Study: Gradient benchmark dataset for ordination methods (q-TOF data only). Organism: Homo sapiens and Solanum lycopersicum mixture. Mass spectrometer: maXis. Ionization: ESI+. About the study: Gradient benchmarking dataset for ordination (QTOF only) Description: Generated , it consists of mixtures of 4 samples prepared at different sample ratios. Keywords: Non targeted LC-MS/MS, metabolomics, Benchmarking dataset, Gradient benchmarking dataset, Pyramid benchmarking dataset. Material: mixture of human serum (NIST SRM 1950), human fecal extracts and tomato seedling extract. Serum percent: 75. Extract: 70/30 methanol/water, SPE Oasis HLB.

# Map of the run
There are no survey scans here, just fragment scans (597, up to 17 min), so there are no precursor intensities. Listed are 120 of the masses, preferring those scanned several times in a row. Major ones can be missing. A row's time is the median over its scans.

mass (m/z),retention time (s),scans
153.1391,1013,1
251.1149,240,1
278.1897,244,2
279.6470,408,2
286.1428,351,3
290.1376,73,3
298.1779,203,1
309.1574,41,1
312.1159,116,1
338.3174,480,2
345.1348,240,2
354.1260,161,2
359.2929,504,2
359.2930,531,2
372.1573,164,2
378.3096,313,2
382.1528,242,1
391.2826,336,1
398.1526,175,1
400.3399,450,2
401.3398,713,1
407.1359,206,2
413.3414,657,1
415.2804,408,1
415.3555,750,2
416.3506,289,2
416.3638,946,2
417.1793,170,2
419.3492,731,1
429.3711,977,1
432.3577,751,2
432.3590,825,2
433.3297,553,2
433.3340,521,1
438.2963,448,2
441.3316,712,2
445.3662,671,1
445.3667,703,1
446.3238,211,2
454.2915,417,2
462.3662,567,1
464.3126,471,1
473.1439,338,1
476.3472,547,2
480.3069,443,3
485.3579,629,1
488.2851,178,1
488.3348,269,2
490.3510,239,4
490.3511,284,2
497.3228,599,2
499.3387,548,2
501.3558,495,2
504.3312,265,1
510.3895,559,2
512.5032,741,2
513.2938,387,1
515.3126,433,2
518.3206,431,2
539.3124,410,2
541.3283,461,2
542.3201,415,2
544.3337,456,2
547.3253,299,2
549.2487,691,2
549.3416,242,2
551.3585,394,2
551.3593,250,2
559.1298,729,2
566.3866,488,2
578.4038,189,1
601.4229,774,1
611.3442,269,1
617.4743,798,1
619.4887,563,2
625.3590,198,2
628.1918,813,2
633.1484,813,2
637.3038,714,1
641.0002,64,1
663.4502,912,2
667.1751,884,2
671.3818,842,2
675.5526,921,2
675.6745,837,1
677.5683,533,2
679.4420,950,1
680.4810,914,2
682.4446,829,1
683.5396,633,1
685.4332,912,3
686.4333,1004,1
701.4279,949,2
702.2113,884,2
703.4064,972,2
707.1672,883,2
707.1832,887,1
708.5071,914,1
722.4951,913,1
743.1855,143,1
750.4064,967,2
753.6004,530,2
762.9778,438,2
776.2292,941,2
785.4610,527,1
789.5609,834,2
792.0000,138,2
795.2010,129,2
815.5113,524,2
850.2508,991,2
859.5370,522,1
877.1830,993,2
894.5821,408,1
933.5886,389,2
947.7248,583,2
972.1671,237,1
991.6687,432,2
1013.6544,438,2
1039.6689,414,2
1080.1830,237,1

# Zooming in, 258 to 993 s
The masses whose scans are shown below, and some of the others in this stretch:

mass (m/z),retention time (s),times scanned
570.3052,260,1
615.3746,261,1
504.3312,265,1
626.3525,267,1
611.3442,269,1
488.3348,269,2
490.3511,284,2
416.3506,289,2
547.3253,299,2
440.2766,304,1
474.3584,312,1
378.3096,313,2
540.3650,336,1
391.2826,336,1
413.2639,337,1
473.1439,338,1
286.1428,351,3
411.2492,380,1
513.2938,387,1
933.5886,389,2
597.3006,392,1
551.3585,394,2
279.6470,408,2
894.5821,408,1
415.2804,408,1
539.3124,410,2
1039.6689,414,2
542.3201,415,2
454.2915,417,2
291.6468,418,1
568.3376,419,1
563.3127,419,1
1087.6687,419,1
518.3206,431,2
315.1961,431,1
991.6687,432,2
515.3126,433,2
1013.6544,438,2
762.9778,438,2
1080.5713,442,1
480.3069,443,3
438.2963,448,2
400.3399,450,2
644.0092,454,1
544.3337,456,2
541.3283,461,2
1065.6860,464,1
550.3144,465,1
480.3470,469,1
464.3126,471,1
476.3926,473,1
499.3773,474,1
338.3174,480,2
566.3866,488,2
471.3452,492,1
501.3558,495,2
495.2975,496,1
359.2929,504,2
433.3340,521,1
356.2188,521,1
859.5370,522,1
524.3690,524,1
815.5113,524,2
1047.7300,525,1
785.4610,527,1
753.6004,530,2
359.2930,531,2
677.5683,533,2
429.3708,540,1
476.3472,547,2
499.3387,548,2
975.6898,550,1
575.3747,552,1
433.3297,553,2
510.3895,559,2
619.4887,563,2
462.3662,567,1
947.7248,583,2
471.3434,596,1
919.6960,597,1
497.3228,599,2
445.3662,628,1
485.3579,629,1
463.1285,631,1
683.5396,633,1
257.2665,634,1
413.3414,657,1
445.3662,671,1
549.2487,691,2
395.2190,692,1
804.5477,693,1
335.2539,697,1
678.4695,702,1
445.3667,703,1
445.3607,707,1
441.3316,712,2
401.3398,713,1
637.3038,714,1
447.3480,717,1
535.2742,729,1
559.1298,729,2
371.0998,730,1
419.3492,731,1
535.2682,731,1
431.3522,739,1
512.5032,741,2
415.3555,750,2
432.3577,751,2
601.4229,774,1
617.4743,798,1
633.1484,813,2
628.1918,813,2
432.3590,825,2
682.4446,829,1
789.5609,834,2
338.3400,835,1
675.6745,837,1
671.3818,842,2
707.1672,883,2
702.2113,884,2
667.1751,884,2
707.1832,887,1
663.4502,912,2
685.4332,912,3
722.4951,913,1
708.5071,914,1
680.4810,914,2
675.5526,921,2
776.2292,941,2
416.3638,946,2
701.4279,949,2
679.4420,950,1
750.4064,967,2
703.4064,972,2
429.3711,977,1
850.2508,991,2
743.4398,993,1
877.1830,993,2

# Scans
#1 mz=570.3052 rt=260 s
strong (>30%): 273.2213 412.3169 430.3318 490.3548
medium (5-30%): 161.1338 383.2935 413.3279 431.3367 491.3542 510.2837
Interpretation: C29H48NO8S+; most likely C29H47NO8S as [M+H]+. No structure assigned. This scan alone may not settle the call.
Peak formulas, by exact mass: 430.3318 C27H44NO3+; 413.3279 C27H43NO2+•; 383.2935 C26H39O2+; 273.2213 C19H29O+

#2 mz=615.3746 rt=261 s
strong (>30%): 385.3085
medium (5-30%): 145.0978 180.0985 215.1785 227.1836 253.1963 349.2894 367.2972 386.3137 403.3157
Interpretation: Best ion formula, uncertain: C32H55O11+. The call may need more than this one scan.

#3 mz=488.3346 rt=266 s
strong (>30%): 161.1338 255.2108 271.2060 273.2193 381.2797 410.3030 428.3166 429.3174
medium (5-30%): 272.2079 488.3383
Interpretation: [M+H]+ of C29H45NO5; a weak lead is CC(=O)OC1CCC2(C)C(CCC3C2CCC2(C)C3CC3OC4(OCC(C)CC4=NO)C(C)C32)C1 or something close to it. Class: Steroids and steroid derivatives.
Ranked candidates for C29H45NO5 [M+H]+: 0.17 CC(=O)OC1CCC2(C)C(CCC3C2CCC2(C)C3CC3OC4(OCC(C)CC4=NO)C(C)C32)C1; 0.04 CC(=O)OC1CCC2(C)C(CCC3C2CCC2(C)C3CC3OC4(CC(C)CO4)C(=NO)C(C)C32)C1; 0.79 something else
Peak formulas, by exact mass: 488.3383 C29H46NO5+ precursor; 428.3166 C27H42NO3+; 410.3030 C27H40NO2+; 381.2797 C26H37O2+; 271.2060 C19H27O+; 255.2108 C19H27+

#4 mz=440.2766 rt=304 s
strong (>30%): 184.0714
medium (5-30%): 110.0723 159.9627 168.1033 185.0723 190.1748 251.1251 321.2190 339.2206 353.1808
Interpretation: Best ion formula, uncertain: C20H43NO7P+.

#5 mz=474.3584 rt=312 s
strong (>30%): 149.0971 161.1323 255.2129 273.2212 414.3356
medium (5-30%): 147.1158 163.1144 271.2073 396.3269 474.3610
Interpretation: Fragments with one fitting formula: 161.1323 C12H17+.

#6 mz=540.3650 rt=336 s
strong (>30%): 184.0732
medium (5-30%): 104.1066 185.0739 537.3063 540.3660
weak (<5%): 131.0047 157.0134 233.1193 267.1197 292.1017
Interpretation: Composition C26H55NO8P+; not identified further. This scan alone may not settle the call.
Peak formulas, by exact mass: 540.3660 C26H55NO8P+ precursor; 184.0732 C5H15NO4P+; 104.1066 C5H14NO+

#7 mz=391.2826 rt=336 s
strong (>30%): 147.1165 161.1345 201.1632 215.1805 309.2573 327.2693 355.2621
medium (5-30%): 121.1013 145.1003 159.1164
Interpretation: C24H38O4, seen as [M+H]+. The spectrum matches 12-Ketolithocholic acid, CC(CCC(=O)O)C1CCC2C3CCC4CC(O)CCC4(C)C3CC(=O)C12C (MSI level 2).
Peak formulas, by exact mass: 355.2621 C24H35O2+; 327.2693 C23H35O+; 309.2573 C23H33+; 201.1632 C15H21+; 159.1164 C12H15+; 147.1165 C11H15+; 145.1003 C11H13+; 121.1013 C9H13+

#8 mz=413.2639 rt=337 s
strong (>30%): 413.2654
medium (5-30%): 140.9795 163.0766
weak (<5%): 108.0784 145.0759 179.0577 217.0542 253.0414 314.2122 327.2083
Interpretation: Comes out with scan 7, and together they fit one molecule, C24H38O4, as [M+H]+ there and [M+Na]+ here. The ion is then C24H38NaO4+.

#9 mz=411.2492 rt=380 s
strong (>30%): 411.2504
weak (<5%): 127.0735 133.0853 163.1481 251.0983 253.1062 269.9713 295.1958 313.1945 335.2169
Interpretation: Best ion formula, uncertain: C24H36NaO4+. This scan alone may not settle the call.

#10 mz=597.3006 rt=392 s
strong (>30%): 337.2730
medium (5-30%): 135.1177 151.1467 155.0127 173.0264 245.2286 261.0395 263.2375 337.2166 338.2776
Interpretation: Tentatively the lipid LPI 18:2 (C27H49O12P, [M+H]+). This scan alone may not settle the call.
Peak formulas, by exact mass: 337.2730 C21H37O3+; 263.2375 C18H31O+; 261.0395 C13H9O6+

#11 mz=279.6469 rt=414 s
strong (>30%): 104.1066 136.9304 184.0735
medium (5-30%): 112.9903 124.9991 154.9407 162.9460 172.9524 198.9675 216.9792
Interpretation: No confident match or formula.

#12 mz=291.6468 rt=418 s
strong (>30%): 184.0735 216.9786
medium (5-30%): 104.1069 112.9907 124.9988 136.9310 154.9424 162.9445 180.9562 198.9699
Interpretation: Unassigned.

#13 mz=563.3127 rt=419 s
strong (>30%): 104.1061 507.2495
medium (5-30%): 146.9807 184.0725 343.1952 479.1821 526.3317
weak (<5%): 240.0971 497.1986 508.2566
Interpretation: Mass differences fit C4H8 to 507.2495. Fragments with one fitting formula: 104.1061 C5H14NO+. Possible markers: 104.1061 (choline).

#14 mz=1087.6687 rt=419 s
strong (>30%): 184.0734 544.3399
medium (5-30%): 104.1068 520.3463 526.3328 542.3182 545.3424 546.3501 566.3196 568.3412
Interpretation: Composition C56H101N2O14P2+; not identified further. Some main peaks are unassigned, so the spectrum may be mixed.

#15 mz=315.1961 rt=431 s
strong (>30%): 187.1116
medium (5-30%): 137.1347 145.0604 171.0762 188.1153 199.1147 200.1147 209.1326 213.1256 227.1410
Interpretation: [M+H]+ of C20H26O3; a weak lead is CC(C)c1ccc2c(c1)C(=O)CC1C(C)(C(=O)O)CCCC21C or something close to it. This scan alone may not settle the call.
Ranked candidates for C20H26O3 [M+H]+: 0.20 CC(C)c1ccc2c(c1)C(=O)CC1C(C)(C(=O)O)CCCC21C; 0.80 something else
Peak formulas, by exact mass: 209.1326 C16H17+; 187.1116 C13H15O+

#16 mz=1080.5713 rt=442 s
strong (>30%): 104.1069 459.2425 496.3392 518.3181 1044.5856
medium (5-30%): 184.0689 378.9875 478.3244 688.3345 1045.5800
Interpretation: Fragments with one fitting formula: 104.1069 C5H14NO+. Possible markers: 104.1069 (choline).

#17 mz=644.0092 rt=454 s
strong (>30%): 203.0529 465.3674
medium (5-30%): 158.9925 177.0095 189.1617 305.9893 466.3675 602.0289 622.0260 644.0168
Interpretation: Not annotated.

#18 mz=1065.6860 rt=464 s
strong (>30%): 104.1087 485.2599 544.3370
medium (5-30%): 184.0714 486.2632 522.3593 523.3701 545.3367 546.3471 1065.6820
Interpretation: Composition C52H104N2NaO14P2+; not identified further. Some main peaks are unassigned, so the spectrum may be mixed.

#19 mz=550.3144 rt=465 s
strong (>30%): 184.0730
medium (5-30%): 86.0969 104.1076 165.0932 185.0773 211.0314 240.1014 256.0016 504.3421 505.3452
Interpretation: Fragments with one fitting formula: 104.1076 C5H14NO+, 86.0969 C5H12N+. Possible markers: 104.1076 (choline).

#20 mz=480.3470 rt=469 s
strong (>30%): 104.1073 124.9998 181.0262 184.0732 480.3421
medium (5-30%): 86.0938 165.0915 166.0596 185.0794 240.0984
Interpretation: Fragments with one fitting formula: 165.0915 C10H13O2+, 104.1073 C5H14NO+. Possible markers: 104.1073 (choline).

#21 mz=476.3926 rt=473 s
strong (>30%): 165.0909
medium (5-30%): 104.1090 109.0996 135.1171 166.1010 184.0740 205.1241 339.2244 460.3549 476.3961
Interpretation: Fragments with one fitting formula: 135.1171 C10H15+. Tentative formulas, best first: C26H54NO6+, score 0.16.

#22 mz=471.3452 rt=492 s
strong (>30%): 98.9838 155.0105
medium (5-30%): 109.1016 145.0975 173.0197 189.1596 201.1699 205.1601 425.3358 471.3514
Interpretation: Best ion formula, uncertain: C30H47O4+. The call may need more than this one scan. Some main peaks are unassigned, so the spectrum may be mixed.

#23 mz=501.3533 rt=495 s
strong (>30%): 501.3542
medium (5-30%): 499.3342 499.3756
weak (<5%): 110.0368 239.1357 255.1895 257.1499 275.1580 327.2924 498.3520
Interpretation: Best ion formula, uncertain: C29H50NaO5+. Another ion of the same compound would help confirm this.

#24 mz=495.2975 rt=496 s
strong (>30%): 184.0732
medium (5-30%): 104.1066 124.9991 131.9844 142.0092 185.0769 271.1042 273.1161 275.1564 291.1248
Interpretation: Fragments with one fitting formula: 104.1066 C5H14NO+.

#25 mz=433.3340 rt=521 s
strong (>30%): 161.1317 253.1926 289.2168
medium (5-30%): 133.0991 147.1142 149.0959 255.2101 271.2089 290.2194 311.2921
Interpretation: Fragments with one fitting formula: 161.1317 C12H17+, 149.0959 C10H13O+.

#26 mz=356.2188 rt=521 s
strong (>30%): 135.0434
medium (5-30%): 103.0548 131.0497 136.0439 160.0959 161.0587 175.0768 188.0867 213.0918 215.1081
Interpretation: Composition C22H30NO3+; not identified further. This scan alone may not settle the call.
Peak formulas, by exact mass: 213.0918 C14H13O2+; 161.0587 C10H9O2+; 160.0959 C7H14NO3+; 135.0434 C8H7O2+; 131.0497 C9H7O+; 103.0548 C8H7+

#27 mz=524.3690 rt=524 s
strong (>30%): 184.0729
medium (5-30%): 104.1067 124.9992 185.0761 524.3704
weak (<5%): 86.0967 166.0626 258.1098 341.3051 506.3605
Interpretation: Level 3: LPC 18:0 | C26H54NO7P | [M+H]+. The spectrum gives chain length, not branching or attachment site.
Peak formulas, by exact mass: 524.3704 C26H55NO7P+ precursor; 184.0729 C5H15NO4P+; 124.9992 C2H6O4P+; 104.1067 C5H14NO+

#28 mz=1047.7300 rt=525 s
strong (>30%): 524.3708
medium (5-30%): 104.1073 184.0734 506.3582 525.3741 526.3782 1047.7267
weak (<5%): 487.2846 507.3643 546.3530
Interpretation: Appears at about the same time as scan 27, and the two masses fit one molecule, C26H54NO7P, as [M+H]+ there and [2M+H]+ here. The ion is then C52H109N2O14P2+.

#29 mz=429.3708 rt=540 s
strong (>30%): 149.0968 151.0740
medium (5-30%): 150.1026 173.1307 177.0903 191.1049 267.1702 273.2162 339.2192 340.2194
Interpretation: Unknown.

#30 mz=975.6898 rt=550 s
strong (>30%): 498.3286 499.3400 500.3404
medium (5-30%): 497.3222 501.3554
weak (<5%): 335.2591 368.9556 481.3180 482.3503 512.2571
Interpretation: Best ion formula, uncertain: C58H96NaO10+. Class: Prenol lipids.
Peak formulas, by exact mass: 497.3222 C29H46NaO5+; 335.2591 C21H35O3+

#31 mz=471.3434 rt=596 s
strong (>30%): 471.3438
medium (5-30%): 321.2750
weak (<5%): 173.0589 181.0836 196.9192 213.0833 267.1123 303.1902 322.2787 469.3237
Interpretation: Best ion formula, uncertain: C30H47O4+. This scan alone may not settle the call.

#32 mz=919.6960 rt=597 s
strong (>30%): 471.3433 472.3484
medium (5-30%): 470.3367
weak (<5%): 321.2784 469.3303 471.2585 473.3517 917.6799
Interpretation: Best ion formula, uncertain: C56H96NaO8+.
Peak formulas, by exact mass: 471.3433 C28H48NaO4+

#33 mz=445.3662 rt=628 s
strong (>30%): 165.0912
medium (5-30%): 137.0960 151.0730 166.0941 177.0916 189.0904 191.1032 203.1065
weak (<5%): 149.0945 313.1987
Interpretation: Best ion formula, uncertain: C29H49O3+. This scan alone may not settle the call.
Peak formulas, by exact mass: 203.1065 C13H15O2+; 189.0904 C12H13O2+; 177.0916 C11H13O2+; 165.0912 C10H13O2+; 137.0960 C9H13O+

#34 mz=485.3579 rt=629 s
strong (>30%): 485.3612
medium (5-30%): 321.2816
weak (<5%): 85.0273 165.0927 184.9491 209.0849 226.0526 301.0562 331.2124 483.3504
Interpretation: Best ion formula, uncertain: C29H50NaO4+. Another ion of the same compound would help confirm this.

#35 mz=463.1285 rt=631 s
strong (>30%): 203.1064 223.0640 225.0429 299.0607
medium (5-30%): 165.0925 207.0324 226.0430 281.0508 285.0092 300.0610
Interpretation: No confident match or formula.

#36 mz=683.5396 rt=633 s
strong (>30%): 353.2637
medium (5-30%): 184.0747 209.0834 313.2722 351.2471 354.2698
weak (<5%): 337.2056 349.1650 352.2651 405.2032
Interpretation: Best ion formula, uncertain: C38H76NaO8+. This scan alone may not settle the call.

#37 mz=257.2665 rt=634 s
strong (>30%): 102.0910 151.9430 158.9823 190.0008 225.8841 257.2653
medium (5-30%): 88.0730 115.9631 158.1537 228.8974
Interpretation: Unknown.

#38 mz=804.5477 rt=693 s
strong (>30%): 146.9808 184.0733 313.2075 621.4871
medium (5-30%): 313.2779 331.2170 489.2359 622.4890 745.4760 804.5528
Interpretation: Probably PC 38:7, C46H78NO8P, as [M+H]+.
Peak formulas, by exact mass: 804.5528 C46H79NO8P+ precursor; 745.4760 C43H70O8P+; 184.0733 C5H15NO4P+

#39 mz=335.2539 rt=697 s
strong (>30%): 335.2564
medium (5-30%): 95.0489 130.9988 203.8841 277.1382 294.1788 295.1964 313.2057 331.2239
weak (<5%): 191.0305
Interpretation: Composition C19H36NaO3+; not identified further. Another ion of the same compound would help confirm this.

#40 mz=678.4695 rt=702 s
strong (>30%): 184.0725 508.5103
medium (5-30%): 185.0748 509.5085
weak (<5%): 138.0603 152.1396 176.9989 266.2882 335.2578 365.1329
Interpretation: Best ion formula, uncertain: C35H69NO9P+.
Peak formulas, by exact mass: 508.5103 C33H66NO2+; 184.0725 C5H15NO4P+

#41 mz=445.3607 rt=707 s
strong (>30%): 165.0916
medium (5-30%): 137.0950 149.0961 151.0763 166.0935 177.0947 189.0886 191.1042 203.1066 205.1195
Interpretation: Fragments with one fitting formula: 149.0961 C10H13O+.

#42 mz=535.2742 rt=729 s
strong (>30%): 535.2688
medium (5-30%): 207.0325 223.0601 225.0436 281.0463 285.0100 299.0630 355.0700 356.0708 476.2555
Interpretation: Reads as siloxane background ion.

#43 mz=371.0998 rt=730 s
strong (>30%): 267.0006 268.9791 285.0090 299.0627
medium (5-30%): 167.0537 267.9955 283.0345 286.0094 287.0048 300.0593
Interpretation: Reads as siloxane background ion.

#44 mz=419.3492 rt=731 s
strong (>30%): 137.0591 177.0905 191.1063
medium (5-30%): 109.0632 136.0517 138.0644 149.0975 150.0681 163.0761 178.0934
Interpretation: [M+H]+ of C27H46O3; a weak lead is Cc1cc(O)cc2c1OC(C)(CCCC(C)CCCC(C)CCCC(C)CO)CC2 or something close to it.
Ranked candidates for C27H46O3 [M+H]+: 0.49 Cc1cc(O)cc2c1OC(C)(CCCC(C)CCCC(C)CCCC(C)CO)CC2; 0.51 something else
Peak formulas, by exact mass: 191.1063 C12H15O2+; 177.0905 C11H13O2+; 163.0761 C10H11O2+; 137.0591 C8H9O2+

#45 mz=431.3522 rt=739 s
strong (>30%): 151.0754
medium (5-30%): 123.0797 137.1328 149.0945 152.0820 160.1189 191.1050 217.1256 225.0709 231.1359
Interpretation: Best ion formula, uncertain: C28H47O3+. This scan alone may not settle the call.
Peak formulas, by exact mass: 152.0820 C9H12O2+•; 151.0754 C9H11O2+; 137.1328 C10H17+; 123.0797 C8H11O+

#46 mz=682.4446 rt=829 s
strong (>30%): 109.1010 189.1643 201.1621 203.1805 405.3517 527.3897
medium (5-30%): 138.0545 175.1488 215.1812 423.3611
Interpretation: Best ion formula, uncertain: C44H60NO5+.
Peak formulas, by exact mass: 527.3897 C37H51O2+; 423.3611 C30H47O+; 405.3517 C30H45+; 189.1643 C14H21+; 175.1488 C13H19+; 138.0545 C7H8NO2+; 109.1010 C8H13+

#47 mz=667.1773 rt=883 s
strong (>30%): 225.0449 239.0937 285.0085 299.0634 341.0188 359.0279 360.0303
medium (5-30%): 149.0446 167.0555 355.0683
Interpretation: Reads as siloxane background ion.

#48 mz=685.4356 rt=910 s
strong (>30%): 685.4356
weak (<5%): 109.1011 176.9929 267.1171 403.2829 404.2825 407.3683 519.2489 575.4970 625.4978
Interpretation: Composition C42H63NaO4P+; not identified further. Another ion of the same compound would help confirm this.

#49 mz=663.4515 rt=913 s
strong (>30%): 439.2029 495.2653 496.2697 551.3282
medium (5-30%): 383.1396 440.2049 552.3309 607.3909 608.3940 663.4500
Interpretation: [M+H]+, C42H63O4P, CC(C)(C)c1ccc(OP(=O)(Oc2ccc(C(C)(C)C)cc2C(C)(C)C)Oc2ccc(C(C)(C)C)cc2C(C)(C)C)c(C(C)(C)C)c1, Tris(2,4-di-tert-butylphenyl)phosphate [level 2].
Peak formulas, by exact mass: 663.4500 C42H64O4P+ precursor; 607.3909 C38H56O4P+; 551.3282 C34H48O4P+; 495.2653 C30H40O4P+; 439.2029 C26H32O4P+; 383.1396 C22H24O4P+

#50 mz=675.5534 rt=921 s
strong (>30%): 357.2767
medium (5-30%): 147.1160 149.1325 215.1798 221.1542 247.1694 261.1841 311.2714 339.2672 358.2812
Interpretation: C42H75O6+; most likely C42H74O6 as [M+H]+. No structure assigned.
Ranked candidates for C42H74O6 [M+H]+: 0.08 CCCCCCC(O)CCCCCCCCCCC(=O)OC1CCC2(C)C(CCC3C2CC(O)C2(C)C(C(C)CCC(=O)O)CCC32)C1 (in silico); 0.06 CCCCCCC(O)CCCCCCCCCCC(=O)OC1CCC2(C)C(C1)CC(O)C1C2CCC2(C)C(C(C)CCC(=O)O)CCC12 (in silico); 0.86 something else
Peak formulas, by exact mass: 357.2767 C24H37O2+; 339.2672 C24H35O+; 311.2714 C23H35+; 261.1841 C17H25O2+; 247.1694 C16H23O2+; 221.1542 C14H21O2+; 215.1798 C16H23+; 149.1325 C11H17+; 147.1160 C11H15+

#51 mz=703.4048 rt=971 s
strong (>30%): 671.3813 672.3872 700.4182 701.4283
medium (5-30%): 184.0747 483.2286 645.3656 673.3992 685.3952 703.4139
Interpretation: Mass differences fit H2O to 685.3952, CH4O to 671.3813.

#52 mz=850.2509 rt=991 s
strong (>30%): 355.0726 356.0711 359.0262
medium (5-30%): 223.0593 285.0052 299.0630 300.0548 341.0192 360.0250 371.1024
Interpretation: Reads as siloxane background ion.

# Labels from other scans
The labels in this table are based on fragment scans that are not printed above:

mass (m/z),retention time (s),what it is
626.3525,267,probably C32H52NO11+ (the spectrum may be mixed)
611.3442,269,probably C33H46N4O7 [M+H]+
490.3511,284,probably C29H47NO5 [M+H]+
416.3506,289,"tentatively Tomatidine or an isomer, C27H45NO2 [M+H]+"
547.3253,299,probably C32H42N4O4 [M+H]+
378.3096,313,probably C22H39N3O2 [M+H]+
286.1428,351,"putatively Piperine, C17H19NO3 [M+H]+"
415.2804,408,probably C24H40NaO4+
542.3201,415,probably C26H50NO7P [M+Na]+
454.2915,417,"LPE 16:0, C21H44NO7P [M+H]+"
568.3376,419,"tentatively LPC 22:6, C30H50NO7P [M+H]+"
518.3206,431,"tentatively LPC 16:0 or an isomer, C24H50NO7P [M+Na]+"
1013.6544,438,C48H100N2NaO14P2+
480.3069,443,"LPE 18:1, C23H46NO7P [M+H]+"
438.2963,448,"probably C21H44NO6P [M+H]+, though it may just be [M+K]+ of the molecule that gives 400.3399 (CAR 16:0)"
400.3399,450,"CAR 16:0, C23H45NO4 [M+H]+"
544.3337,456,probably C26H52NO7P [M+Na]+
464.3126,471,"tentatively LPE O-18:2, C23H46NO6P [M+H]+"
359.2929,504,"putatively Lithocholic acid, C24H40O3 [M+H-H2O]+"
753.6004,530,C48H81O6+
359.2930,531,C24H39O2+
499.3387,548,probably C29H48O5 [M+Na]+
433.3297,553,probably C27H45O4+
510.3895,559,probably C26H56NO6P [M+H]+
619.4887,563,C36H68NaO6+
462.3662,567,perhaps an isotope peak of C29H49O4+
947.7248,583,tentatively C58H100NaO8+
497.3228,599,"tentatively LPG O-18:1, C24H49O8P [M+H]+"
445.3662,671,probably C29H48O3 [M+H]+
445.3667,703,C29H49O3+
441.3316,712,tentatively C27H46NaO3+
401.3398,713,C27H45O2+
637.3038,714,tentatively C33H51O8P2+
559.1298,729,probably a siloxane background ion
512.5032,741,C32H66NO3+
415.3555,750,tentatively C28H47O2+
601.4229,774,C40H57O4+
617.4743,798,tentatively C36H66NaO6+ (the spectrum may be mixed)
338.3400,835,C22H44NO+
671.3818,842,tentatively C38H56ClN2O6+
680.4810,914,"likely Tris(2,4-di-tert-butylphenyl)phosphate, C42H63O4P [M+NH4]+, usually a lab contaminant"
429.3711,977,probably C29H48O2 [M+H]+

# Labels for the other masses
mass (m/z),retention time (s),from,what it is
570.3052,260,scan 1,probably C29H47NO8S [M+H]+
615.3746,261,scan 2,tentatively C32H55O11+
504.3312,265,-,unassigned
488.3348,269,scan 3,"tentatively CC(=O)OC1CCC2(C)C(CCC3C2CCC2(C)C3CC3OC4(OCC(C)CC4=NO)C(C)C32)C1 or an isomer, C29H45NO5 [M+H]+"
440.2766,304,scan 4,tentatively C20H43NO7P+
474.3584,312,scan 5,unassigned
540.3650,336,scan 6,probably C26H55NO8P+
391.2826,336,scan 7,"putatively 12-Ketolithocholic acid, C24H38O4 [M+H]+"
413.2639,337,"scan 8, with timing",probably [M+Na]+ of the molecule that gives 391.2826 (putatively 12-Ketolithocholic acid)
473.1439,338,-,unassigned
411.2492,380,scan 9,tentatively C24H36NaO4+
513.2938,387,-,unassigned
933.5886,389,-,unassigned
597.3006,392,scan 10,"tentatively LPI 18:2, C27H49O12P [M+H]+"
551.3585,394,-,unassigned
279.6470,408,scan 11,unassigned
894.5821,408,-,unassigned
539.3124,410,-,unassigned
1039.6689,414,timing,probably [2M+H]+ of the molecule that gives 542.3201 (C26H50NO7P)
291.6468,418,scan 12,unassigned
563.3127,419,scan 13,unassigned
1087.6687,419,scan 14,probably C56H101N2O14P2+ (the spectrum may be mixed)
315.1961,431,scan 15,"tentatively CC(C)c1ccc2c(c1)C(=O)CC1C(C)(C(=O)O)CCCC21C or an isomer, C20H26O3 [M+H]+"
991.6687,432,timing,probably [2M+H]+ of the molecule that gives 518.3206 (tentatively LPC 16:0 or an isomer)
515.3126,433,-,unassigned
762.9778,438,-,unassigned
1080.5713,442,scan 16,unassigned
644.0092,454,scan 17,unassigned
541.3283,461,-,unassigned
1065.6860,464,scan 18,probably C52H104N2NaO14P2+ (the spectrum may be mixed)
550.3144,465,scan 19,unassigned
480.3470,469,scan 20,unassigned
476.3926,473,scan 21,unassigned
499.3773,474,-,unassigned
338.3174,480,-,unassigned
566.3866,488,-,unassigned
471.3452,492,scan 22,tentatively C30H47O4+ (the spectrum may be mixed)
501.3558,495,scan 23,tentatively C29H50NaO5+
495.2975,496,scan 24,unassigned
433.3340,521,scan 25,unassigned
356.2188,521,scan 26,probably C22H30NO3+
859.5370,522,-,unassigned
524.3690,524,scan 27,"LPC 18:0, C26H54NO7P [M+H]+"
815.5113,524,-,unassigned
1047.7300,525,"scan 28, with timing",probably [2M+H]+ of the molecule that gives 524.3690 (LPC 18:0)
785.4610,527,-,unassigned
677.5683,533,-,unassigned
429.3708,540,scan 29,unassigned
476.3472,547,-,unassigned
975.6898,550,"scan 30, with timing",probably [2M+Na]+ of the molecule that gives 499.3387 (C29H48O5)
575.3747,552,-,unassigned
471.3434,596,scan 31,tentatively C30H47O4+
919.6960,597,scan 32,tentatively C56H96NaO8+
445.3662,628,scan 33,tentatively C29H49O3+
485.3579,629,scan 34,tentatively C29H50NaO4+
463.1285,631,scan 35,unassigned
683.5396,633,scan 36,tentatively C38H76NaO8+
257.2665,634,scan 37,unassigned
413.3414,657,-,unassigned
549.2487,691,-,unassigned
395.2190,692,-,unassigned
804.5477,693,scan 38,"likely PC 38:7, C46H78NO8P [M+H]+"
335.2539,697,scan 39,probably C19H36NaO3+
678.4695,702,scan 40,tentatively C35H69NO9P+
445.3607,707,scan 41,unassigned
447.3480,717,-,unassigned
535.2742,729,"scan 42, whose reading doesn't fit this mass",unassigned
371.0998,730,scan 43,probably a siloxane background ion
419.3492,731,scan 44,"tentatively Cc1cc(O)cc2c1OC(C)(CCCC(C)CCCC(C)CCCC(C)CO)CC2 or an isomer, C27H46O3 [M+H]+"
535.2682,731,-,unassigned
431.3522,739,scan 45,tentatively C28H47O3+
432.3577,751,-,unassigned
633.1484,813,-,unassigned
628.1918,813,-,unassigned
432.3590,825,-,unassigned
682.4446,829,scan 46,tentatively C44H60NO5+
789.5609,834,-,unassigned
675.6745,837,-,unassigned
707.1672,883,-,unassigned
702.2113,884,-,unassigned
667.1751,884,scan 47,probably a siloxane background ion
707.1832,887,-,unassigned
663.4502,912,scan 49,"putatively Tris(2,4-di-tert-butylphenyl)phosphate, C42H63O4P [M+H]+, usually a lab contaminant"
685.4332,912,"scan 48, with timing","probably [M+Na]+ of the molecule that gives 663.4502 (putatively Tris(2,4-di-tert-butylphenyl)phosphate), usually a lab contaminant"
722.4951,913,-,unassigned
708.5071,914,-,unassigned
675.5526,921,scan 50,probably C42H74O6 [M+H]+
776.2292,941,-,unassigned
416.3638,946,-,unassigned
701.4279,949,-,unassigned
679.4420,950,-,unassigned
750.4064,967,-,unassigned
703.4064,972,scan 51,unassigned
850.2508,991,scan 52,probably a siloxane background ion
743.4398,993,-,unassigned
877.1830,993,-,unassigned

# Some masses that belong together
- At 336 s, 2 masses probably come from one molecule, putatively 12-Ketolithocholic acid (C24H38O4): 391.2826 [M+H]+ and 413.2639 [M+Na]+.
- At 415 s, 2 masses probably come from one molecule, C26H50NO7P: 542.3201 [M+Na]+ and 1039.6689 [2M+H]+.
- At 431 s, 2 masses probably come from one molecule, tentatively LPC 16:0 or an isomer (C24H50NO7P): 518.3206 [M+Na]+ and 991.6687 [2M+H]+.
- At 524 s, 2 masses probably come from one molecule, LPC 18:0 (C26H54NO7P): 524.3690 [M+H]+ and 1047.7300 [2M+H]+.
- At 548 s, 2 masses probably come from one molecule, C29H48O5: 499.3387 [M+Na]+ and 975.6898 [2M+Na]+.
- At 912 s, 2 masses probably come from one molecule, putatively Tris(2,4-di-tert-butylphenyl)phosphate (C42H63O4P), usually a lab contaminant: 663.4502 [M+H]+ and 685.4332 [M+Na]+.